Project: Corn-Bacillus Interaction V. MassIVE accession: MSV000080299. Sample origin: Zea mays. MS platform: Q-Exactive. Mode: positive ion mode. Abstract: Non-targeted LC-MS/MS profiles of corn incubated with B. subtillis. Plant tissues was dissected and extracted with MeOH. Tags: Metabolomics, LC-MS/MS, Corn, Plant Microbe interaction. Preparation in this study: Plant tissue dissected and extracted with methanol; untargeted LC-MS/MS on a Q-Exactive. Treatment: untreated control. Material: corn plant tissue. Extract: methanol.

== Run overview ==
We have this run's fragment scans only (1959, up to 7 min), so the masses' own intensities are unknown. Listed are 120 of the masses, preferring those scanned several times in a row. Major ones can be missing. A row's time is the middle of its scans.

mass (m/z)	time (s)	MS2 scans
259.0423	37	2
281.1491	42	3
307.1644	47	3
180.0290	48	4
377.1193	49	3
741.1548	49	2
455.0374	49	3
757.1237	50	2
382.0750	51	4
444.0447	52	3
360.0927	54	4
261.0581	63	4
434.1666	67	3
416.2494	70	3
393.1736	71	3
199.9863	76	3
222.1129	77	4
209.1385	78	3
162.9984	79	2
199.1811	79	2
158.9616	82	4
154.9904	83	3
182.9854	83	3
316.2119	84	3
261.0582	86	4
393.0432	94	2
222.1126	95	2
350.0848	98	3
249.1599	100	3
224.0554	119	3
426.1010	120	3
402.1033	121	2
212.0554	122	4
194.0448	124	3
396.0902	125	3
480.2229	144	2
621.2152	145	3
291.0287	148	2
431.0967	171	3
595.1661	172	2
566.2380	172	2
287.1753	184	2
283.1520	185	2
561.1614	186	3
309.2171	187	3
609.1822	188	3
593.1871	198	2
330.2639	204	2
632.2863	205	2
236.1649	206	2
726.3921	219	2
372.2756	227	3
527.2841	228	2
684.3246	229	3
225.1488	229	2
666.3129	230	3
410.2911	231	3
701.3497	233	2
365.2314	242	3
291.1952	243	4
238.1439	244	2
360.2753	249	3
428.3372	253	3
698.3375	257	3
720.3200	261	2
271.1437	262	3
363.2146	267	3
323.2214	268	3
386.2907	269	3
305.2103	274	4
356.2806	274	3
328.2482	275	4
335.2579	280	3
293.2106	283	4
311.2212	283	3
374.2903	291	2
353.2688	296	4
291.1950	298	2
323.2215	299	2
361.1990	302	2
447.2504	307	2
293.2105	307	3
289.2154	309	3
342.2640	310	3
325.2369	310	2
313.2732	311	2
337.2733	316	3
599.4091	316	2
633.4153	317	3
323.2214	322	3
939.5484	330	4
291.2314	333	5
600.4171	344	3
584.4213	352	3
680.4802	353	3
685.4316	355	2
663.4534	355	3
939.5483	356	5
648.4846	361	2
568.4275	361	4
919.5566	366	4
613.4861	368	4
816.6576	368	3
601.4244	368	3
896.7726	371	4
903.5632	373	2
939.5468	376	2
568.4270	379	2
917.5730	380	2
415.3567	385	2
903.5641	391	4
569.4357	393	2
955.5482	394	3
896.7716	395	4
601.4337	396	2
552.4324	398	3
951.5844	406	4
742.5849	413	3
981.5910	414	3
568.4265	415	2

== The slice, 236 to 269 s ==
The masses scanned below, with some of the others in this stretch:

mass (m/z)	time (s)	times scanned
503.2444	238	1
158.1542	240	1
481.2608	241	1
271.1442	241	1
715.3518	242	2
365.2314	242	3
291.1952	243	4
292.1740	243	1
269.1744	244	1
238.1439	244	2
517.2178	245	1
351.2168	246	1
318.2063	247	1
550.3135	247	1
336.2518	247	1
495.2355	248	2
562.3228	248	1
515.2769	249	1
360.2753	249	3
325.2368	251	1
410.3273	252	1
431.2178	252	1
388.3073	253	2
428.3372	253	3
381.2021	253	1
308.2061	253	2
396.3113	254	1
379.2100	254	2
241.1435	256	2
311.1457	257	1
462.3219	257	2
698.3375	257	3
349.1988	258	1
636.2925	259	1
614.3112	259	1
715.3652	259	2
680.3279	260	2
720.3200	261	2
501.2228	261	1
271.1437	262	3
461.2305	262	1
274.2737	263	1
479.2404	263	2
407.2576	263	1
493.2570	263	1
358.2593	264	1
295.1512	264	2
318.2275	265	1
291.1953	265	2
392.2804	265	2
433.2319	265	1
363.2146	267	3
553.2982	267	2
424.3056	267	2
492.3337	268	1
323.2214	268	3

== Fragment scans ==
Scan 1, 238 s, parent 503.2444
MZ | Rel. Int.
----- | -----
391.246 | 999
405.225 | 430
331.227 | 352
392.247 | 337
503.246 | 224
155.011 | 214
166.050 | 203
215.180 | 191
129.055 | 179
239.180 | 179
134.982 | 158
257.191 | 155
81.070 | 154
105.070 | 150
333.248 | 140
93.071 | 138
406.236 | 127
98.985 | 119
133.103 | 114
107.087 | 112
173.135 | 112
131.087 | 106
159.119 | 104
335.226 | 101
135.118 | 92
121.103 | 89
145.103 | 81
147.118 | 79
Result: By mass alone: 129.055 C6H9O3+, 105.070 C8H9+, 81.070 C6H9+. Formula: undetermined. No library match.

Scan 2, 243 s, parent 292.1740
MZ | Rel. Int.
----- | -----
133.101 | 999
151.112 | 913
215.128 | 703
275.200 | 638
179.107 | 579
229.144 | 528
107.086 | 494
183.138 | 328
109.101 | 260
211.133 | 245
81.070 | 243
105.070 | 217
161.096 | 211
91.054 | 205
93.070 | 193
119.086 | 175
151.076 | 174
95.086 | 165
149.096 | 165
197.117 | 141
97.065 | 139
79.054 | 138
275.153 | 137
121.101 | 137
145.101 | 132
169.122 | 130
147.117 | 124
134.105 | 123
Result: Best ion formula, uncertain: C13H26NO6+. (p = 0.72).
Fragment ions:
  79.054 C6H7+
  81.070 C6H9+
  91.054 C7H7+
  93.070 C7H9+
  95.086 C7H11+ (loss of C6H15NO6)
  97.065 C6H9O+ (loss of C7H17NO5)
  105.070 C8H9+
  107.086 C8H11+
  109.101 C8H13+ (loss of C5H13NO6)
  119.086 C9H11+
  145.101 C11H13+
  147.117 C11H15+
  149.096 C10H13O+
  151.076 C9H11O2+
  151.112 C10H15O+
  161.096 C11H13O+
  169.122 C10H17O2+ (loss of C3H9NO4)
  179.107 C11H15O2+
  183.138 C11H19O2+ (loss of C2H7NO4)
  197.117 C11H17O3+
  211.133 C12H19O3+
  215.128 C11H19O4+ (loss of C2H7NO2)
  229.144 C12H21O4+ (loss of CH5NO2)

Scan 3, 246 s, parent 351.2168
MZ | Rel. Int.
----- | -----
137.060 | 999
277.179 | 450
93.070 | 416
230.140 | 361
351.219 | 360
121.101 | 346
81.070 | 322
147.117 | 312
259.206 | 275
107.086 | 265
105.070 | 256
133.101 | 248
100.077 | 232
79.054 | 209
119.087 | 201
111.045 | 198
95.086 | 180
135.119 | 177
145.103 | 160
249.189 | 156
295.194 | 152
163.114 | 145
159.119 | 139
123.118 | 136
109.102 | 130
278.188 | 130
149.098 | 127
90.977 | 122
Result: Composition C20H31O5+; not identified further. (p = 0.98).
Fragment ions:
  79.054 C6H7+
  81.070 C6H9+
  93.070 C7H9+
  95.086 C7H11+
  105.070 C8H9+
  107.086 C8H11+
  137.060 C8H9O2+
  147.117 C11H15+
  259.206 C18H27O+ (loss of C2H4O4)
  277.179 C17H25O3+ (loss of C3H6O2)
  278.188 C17H26O3+•
  351.219 C20H31O5+ (precursor)

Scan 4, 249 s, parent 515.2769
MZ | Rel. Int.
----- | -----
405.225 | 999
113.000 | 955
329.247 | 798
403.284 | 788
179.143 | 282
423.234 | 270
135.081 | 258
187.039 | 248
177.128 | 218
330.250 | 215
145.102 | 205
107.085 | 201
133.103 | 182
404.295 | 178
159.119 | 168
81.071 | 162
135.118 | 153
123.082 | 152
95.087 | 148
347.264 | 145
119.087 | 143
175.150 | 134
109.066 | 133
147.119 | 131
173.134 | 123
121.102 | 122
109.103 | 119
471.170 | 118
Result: By mass alone: 145.102 C11H13+, 135.081 C9H11O+, 107.085 C8H11+. Formula: undetermined. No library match.

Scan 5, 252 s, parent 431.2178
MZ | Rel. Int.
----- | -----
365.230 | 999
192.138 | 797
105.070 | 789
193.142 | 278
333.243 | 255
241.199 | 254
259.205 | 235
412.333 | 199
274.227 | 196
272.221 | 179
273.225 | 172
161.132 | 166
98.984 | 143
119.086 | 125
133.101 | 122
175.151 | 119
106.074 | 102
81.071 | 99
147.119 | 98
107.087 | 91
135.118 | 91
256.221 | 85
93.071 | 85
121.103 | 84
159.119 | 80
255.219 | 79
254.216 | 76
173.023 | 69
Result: By mass alone: 161.132 C12H17+, 119.086 C9H11+, 105.070 C8H9+. Formula: undetermined. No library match.

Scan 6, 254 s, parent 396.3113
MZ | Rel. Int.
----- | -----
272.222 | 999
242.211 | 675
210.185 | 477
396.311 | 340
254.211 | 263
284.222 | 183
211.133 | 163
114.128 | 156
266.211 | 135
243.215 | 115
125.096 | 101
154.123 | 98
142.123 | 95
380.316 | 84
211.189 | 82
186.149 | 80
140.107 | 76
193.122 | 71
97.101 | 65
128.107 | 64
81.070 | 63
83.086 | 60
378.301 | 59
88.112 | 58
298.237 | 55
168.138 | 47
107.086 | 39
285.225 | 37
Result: Formula only (level 4): ion C23H42NO4+; adduct uncertain.
Fragment ions:
  81.070 C6H9+
  83.086 C6H11+
  88.112 C5H14N+
  97.101 C7H13+
  114.128 C7H16N+
  125.096 C8H13O+
  128.107 C7H14NO+
  140.107 C8H14NO+
  142.123 C8H16NO+
  154.123 C9H16NO+
  168.138 C10H18NO+
  186.149 C10H20NO2+
  193.122 C12H17O2+
  210.185 C13H24NO+ (loss of C10H18O3)
  211.133 C12H19O3+ (loss of C11H23NO)
  242.211 C14H28NO2+ (loss of C9H14O2)
  254.211 C15H28NO2+ (loss of C8H14O2)
  266.211 C16H28NO2+ (loss of C7H14O2)
  272.222 C15H30NO3+ (loss of C8H12O)
  284.222 C16H30NO3+ (loss of C7H12O)
  298.237 C17H32NO3+ (loss of C6H10O)
  378.301 C23H40NO3+ (loss of H2O)
  396.311 C23H42NO4+ (precursor)

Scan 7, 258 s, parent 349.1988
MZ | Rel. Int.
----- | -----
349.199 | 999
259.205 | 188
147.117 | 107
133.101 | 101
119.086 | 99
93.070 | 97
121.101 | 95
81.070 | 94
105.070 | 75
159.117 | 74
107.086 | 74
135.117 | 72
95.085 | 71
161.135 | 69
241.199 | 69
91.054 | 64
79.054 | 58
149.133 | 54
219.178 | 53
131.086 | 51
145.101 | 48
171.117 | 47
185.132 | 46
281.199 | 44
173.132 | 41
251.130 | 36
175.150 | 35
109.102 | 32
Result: C18H30NaO5+; most likely C18H30O5 as [M+Na]+. No structure assigned. This ion alone may not settle the call. (p = 0.76).
Fragment ions:
  79.054 C6H7+
  81.070 C6H9+
  91.054 C7H7+
  93.070 C7H9+
  95.085 C7H11+
  105.070 C8H9+
  107.086 C8H11+
  119.086 C9H11+
  131.086 C10H11+
  135.117 C10H15+
  145.101 C11H13+
  147.117 C11H15+
  149.133 C11H17+
  159.117 C12H15+
  171.117 C13H15+
  173.132 C13H17+
  185.132 C14H17+
  349.199 C18H30NaO5+ (precursor)

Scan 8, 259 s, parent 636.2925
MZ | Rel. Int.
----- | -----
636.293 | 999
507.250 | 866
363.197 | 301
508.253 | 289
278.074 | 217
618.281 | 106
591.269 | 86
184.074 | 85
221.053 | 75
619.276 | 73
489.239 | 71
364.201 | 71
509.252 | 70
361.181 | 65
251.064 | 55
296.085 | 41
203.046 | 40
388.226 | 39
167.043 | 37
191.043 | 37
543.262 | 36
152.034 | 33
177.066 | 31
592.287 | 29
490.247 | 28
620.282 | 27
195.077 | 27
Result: C29H47N3NaO9S+; most likely C29H47N3O9S as [M+Na]+. No structure assigned. (p = 0.86).
Fragment ions:
  167.043 C5H8N2NaO3+
  191.043 C7H8N2NaO3+
  221.053 C8H10N2NaO4+
  363.197 C19H32NaO3S+
  489.239 C24H38N2NaO5S+ (loss of C5H9NO4)
  507.250 C24H40N2NaO6S+ (loss of C5H7NO3)
  591.269 C28H44N2NaO8S+ (loss of CH3NO)
  618.281 C29H45N3NaO8S+ (loss of H2O)
  636.293 C29H47N3NaO9S+ (precursor)

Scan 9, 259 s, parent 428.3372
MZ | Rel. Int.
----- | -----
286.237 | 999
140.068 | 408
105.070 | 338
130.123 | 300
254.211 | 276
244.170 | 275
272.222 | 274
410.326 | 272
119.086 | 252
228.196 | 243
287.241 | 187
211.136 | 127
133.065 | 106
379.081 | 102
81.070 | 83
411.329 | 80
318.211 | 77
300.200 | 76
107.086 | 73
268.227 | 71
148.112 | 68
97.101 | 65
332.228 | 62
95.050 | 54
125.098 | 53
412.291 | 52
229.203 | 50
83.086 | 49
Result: Best ion formula, uncertain: C24H46NO5+. A better scan would help confirm this. (p = 0.83).
Fragment ions:
  81.070 C6H9+
  83.086 C6H11+
  97.101 C7H13+
  105.070 C8H9+
  107.086 C8H11+
  119.086 C9H11+
  130.123 C7H16NO+
  133.065 C9H9O+
  148.112 C10H14N+
  211.136 C15H17N+•
  228.196 C13H26NO2+
  254.211 C15H28NO2+ (loss of C9H18O3)
  268.227 C16H30NO2+ (loss of C8H16O3)
  272.222 C15H30NO3+ (loss of C9H16O2)
  286.237 C16H32NO3+ (loss of C8H14O2)
  410.326 C24H44NO4+ (loss of H2O)

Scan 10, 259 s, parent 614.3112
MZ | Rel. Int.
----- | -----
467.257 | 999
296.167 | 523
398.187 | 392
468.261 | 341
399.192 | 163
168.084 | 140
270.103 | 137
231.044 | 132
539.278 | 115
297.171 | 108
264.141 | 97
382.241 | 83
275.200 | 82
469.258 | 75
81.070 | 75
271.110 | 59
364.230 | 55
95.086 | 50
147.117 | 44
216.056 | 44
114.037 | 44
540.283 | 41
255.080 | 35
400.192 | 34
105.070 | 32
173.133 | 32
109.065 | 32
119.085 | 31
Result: Comes out with scan 8, and together they fit one molecule, C29H47N3O9S, as [M+Na]+ there and [M+H]+ here. That would make the ion C29H48N3O9S+.
Fragment ions:
  81.070 C6H9+
  95.086 C7H11+
  114.037 C5H8NS+
  147.117 C11H15+
  168.084 C9H14NS+
  264.141 C15H22NOS+
  270.103 C18H12N3+
  275.200 C18H27O2+
  296.167 C16H26NO2S+
  364.230 C21H34NO2S+
  382.241 C21H36NO3S+
  398.187 C19H30N2O5S+•
  467.257 C24H39N2O5S+ (loss of C5H9NO4)
  539.278 C27H43N2O7S+ (loss of C2H5NO2)

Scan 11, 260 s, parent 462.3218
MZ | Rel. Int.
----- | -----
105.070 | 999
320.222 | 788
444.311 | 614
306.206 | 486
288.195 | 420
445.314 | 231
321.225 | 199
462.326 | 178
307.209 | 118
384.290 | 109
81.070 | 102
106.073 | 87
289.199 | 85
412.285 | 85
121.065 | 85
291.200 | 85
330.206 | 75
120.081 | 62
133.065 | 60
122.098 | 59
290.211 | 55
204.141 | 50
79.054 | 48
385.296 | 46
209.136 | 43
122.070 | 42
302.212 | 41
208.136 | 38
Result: Best ion formula, uncertain: C27H44NO5+. (p = 0.78).
Fragment ions:
  79.054 C6H7+
  81.070 C6H9+
  105.070 C8H9+
  120.081 C8H10N+
  121.065 C8H9O+
  133.065 C9H9O+
  288.195 C18H26NO2+ (loss of C9H18O3)
  290.211 C18H28NO2+ (loss of C9H16O3)
  302.212 C19H28NO2+ (loss of C8H16O3)
  306.206 C18H28NO3+ (loss of C9H16O2)
  320.222 C19H30NO3+ (loss of C8H14O2)
  330.206 C20H28NO3+ (loss of C7H16O2)
  384.290 C25H38NO2+ (loss of C2H6O3)
  412.285 C26H38NO3+
  444.311 C27H42NO4+ (loss of H2O)
  462.326 C27H44NO5+ (precursor)

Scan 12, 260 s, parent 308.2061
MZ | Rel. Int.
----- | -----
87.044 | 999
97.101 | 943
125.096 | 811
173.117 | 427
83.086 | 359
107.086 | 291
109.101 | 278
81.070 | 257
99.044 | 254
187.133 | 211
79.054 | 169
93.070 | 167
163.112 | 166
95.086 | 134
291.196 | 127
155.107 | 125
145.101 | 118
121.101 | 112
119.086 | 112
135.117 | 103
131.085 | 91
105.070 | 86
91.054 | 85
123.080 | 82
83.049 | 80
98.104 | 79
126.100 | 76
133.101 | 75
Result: Formula candidates: C14H30NO6+ 0.62. Top candidate: [M+NH4]+ of C14H26O6. If C14H30NO6+: peaks explained: 187.133 C10H19O3+, 173.117 C9H17O3+, 163.112 C11H15O+, 155.107 C9H15O2+, 145.101 C11H13+, 135.117 C10H15+, 131.085 C10H11+, 125.096 C8H13O+, 123.080 C8H11O+, 119.086 C9H11+, 109.101 C8H13+, 107.086 C8H11+, 105.070 C8H9+, 99.044 C5H7O2+, 97.101 C7H13+, 95.086 C7H11+, 93.070 C7H9+, 91.054 C7H7+, 87.044 C4H7O2+, 83.086 C6H11+, 83.049 C5H7O+, 81.070 C6H9+, 79.054 C6H7+. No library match.

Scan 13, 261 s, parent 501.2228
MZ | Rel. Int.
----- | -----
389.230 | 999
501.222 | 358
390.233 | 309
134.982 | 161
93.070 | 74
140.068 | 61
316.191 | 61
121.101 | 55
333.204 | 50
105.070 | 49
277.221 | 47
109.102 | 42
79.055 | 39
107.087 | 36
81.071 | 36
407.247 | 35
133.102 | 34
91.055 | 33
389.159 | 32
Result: By mass alone: 93.070 C7H9+. Formula: undetermined. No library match.

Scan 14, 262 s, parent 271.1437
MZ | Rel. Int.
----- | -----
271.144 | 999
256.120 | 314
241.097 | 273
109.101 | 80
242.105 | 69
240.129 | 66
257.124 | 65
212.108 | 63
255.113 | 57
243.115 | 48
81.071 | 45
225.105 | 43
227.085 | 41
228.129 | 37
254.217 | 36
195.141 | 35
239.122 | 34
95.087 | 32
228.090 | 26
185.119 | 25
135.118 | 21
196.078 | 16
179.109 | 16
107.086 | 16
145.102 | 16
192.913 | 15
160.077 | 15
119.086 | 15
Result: C16H19N2O2+; most likely C16H18N2O2 as [M+H]+. No structure assigned. A better scan would help confirm this. (p = 0.81).
Fragment ions:
  81.071 C6H9+ (loss of C10H10N2O2)
  107.086 C8H11+ (loss of C8H8N2O2)
  109.101 C8H13+ (loss of C8H6N2O2)
  119.086 C9H11+ (loss of C7H8N2O2)
  135.118 C10H15+ (loss of C6H4N2O2)
  145.102 C11H13+ (loss of C5H6N2O2)
  212.108 C14H14NO+ (loss of C2H5NO)
  241.097 C14H13N2O2+ (loss of C2H6)
  242.105 C14H14N2O2+•
  255.113 C15H15N2O2+ (loss of CH4)
  256.120 C15H16N2O2+•
  271.144 C16H19N2O2+ (precursor)

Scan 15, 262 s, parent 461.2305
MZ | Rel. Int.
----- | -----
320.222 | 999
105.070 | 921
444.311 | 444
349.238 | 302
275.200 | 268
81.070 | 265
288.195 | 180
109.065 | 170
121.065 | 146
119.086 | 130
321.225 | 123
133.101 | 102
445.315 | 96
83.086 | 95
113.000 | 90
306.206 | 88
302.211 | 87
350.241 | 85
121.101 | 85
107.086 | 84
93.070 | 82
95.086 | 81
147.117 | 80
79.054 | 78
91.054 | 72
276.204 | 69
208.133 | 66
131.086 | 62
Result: By mass alone: 147.117 C11H15+, 131.086 C10H11+, 121.065 C8H9O+, 119.086 C9H11+, 109.065 C7H9O+, 107.086 C8H11+, 105.070 C8H9+, 95.086 C7H11+, 93.070 C7H9+, 91.054 C7H7+, 83.086 C6H11+, 81.070 C6H9+, 79.054 C6H7+. Formula: undetermined. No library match.

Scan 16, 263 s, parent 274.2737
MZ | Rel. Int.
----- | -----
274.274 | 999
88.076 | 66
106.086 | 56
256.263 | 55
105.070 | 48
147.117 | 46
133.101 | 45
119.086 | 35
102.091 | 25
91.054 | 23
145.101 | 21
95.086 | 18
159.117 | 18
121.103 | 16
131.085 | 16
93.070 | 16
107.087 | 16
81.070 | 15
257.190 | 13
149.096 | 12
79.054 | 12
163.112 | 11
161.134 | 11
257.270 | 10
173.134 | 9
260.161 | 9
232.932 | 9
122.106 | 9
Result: Best ion formula, uncertain: C16H36NO2+.

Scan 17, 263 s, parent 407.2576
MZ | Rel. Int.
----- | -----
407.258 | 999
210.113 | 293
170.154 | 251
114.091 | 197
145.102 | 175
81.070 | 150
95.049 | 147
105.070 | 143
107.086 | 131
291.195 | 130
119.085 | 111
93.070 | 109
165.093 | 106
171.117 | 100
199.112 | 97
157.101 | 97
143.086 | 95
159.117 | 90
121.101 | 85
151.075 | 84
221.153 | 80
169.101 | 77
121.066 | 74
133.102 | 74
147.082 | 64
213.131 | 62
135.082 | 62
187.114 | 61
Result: C27H35O3+; most likely C27H34O3 as [M+H]+. No structure assigned. A better scan would help confirm this. (p = 0.79).
Fragment ions:
  81.070 C6H9+
  93.070 C7H9+
  95.049 C6H7O+
  105.070 C8H9+
  107.086 C8H11+
  119.085 C9H11+
  143.086 C11H11+
  145.102 C11H13+
  151.075 C9H11O2+
  157.101 C12H13+
  159.117 C12H15+
  169.101 C13H13+
  171.117 C13H15+
  199.112 C14H15O+
  221.153 C14H21O2+ (loss of C13H14O)
  291.195 C18H27O3+ (loss of C9H8)
  407.258 C27H35O3+ (precursor)
Candidates for C27H34O3 [M+H]+, with the chance of each:
  Nandrolone phenpropionate, CC12CCC3C4CCC(=O)C=C4CCC3C1CCC2OC(=O)CCc1ccccc1: 0.29
  CC12CCC3C4C=CC(=O)CC4CCC3C1CCC2OC(=O)CCc1ccccc1: 0.15
  CC(C(=O)OC1CCC2C3CCC4=CC(=O)CCC4C3CCC12C)c1ccccc1: 0.03
  not listed: 0.53

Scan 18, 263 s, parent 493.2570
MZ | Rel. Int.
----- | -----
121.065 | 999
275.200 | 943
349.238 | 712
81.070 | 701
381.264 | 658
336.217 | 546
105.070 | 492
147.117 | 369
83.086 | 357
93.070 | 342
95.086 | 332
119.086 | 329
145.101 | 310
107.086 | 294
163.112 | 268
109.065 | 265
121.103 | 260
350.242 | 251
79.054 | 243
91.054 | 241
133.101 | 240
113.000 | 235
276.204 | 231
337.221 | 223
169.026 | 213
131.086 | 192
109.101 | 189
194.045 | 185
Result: By mass alone: 163.112 C11H15O+, 147.117 C11H15+, 145.101 C11H13+, 131.086 C10H11+, 121.065 C8H9O+, 119.086 C9H11+, 109.101 C8H13+, 109.065 C7H9O+, 107.086 C8H11+, 105.070 C8H9+, 95.086 C7H11+, 93.070 C7H9+, 91.054 C7H7+, 83.086 C6H11+, 81.070 C6H9+, 79.054 C6H7+. Formula: undetermined. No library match.

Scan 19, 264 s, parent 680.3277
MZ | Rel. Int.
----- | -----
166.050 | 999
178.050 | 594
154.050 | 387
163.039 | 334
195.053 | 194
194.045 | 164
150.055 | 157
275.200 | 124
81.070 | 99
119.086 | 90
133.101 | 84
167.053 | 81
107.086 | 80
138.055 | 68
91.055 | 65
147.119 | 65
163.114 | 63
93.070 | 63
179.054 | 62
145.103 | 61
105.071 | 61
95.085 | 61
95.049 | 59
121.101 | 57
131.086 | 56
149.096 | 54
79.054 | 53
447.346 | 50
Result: By mass alone: 154.050 C7H8NO3+, 149.096 C10H13O+, 138.055 C7H8NO2+, 131.086 C10H11+, 119.086 C9H11+, 107.086 C8H11+, 95.085 C7H11+, 95.049 C6H7O+, 93.070 C7H9+, 91.055 C7H7+, 81.070 C6H9+, 79.054 C6H7+. Formula: undetermined. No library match.

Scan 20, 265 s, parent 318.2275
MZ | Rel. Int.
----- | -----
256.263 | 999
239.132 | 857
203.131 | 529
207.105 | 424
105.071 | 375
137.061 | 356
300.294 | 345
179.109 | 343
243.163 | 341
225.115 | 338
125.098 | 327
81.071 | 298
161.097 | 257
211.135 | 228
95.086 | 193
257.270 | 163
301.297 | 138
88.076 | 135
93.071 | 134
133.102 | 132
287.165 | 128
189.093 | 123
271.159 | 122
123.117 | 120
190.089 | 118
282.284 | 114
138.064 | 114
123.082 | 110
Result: By mass alone: 123.117 C9H15+, 95.086 C7H11+. Formula: undetermined. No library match.

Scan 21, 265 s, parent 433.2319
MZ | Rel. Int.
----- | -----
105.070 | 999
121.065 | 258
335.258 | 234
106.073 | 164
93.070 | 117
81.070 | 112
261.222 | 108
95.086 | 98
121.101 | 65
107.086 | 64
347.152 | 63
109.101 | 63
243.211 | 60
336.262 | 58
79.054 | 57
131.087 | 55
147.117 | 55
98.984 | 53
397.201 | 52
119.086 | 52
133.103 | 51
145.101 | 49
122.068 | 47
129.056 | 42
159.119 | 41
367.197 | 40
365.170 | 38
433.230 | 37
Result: By mass alone: 147.117 C11H15+, 121.065 C8H9O+, 119.086 C9H11+, 109.101 C8H13+, 107.086 C8H11+, 105.070 C8H9+, 95.086 C7H11+, 93.070 C7H9+, 81.070 C6H9+, 79.054 C6H7+. Formula candidates: C23H33N2O6+ 0.19. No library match.

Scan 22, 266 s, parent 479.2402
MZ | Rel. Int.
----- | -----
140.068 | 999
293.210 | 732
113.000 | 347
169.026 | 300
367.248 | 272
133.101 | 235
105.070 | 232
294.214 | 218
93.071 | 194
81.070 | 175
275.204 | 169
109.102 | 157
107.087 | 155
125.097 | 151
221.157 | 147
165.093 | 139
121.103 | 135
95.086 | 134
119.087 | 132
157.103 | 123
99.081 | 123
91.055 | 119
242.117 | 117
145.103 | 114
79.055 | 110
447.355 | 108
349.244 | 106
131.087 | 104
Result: By mass alone: 105.070 C8H9+, 81.070 C6H9+. Formula: undetermined. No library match.

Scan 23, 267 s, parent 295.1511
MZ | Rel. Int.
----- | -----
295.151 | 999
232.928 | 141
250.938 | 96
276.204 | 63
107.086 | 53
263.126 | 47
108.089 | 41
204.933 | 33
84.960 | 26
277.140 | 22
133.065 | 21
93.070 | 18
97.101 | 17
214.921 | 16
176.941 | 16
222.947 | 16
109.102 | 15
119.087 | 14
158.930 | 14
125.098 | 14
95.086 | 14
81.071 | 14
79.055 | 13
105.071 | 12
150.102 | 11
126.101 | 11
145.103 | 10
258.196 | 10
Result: C14H24NaO5+; most likely C14H24O5 as [M+Na]+. No structure assigned.

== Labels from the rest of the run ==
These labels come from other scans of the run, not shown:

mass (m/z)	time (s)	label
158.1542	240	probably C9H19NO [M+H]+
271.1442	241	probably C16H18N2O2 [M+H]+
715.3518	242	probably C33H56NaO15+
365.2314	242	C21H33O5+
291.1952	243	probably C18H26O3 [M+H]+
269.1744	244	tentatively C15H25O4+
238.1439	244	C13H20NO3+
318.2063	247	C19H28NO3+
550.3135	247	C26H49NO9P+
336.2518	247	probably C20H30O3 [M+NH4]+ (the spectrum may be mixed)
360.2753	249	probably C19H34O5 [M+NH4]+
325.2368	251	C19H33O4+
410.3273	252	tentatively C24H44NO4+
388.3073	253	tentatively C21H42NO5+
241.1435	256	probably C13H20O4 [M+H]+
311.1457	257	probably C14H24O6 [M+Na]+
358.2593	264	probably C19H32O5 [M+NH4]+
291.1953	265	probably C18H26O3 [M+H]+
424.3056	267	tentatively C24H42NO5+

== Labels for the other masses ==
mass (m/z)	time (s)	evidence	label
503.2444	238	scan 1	unlabelled
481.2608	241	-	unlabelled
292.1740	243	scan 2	tentatively C13H26NO6+
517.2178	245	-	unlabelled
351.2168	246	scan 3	C20H31O5+
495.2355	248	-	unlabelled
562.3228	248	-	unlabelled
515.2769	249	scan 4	unlabelled
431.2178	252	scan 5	unlabelled
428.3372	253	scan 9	tentatively C24H46NO5+
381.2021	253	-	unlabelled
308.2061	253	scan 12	unlabelled
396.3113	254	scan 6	C23H42NO4+
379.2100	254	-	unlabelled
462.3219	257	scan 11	tentatively C27H44NO5+
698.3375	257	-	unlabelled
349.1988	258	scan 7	probably C18H30O5 [M+Na]+
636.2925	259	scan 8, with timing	probably [M+Na]+ of the molecule that gives 614.3112 (C29H47N3O9S)
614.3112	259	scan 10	probably C29H47N3O9S [M+H]+
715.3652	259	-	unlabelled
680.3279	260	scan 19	unlabelled
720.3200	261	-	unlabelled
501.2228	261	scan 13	unlabelled
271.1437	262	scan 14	probably C16H18N2O2 [M+H]+
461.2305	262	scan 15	unlabelled
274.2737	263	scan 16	tentatively C16H36NO2+
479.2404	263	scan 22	unlabelled
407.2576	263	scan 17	probably C27H34O3 [M+H]+
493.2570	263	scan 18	unlabelled
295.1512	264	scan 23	probably C14H24O5 [M+Na]+
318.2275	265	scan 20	unlabelled
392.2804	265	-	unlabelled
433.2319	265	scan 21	unlabelled
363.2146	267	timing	probably [M+Na]+ of the molecule that gives 358.2593 (C19H32O5)
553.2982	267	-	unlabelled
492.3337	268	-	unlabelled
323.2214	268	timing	probably [M+H-H2O]+ of the molecule that gives 358.2593 (C19H32O5)

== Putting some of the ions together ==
- At 259 s, 2 masses probably come from one molecule, C29H47N3O9S: 614.3112 [M+H]+ and 636.2925 [M+Na]+.
- At 264 s, 3 masses probably come from one molecule, C19H32O5: 358.2593 [M+NH4]+, 363.2146 [M+Na]+ and 323.2214 [M+H-H2O]+.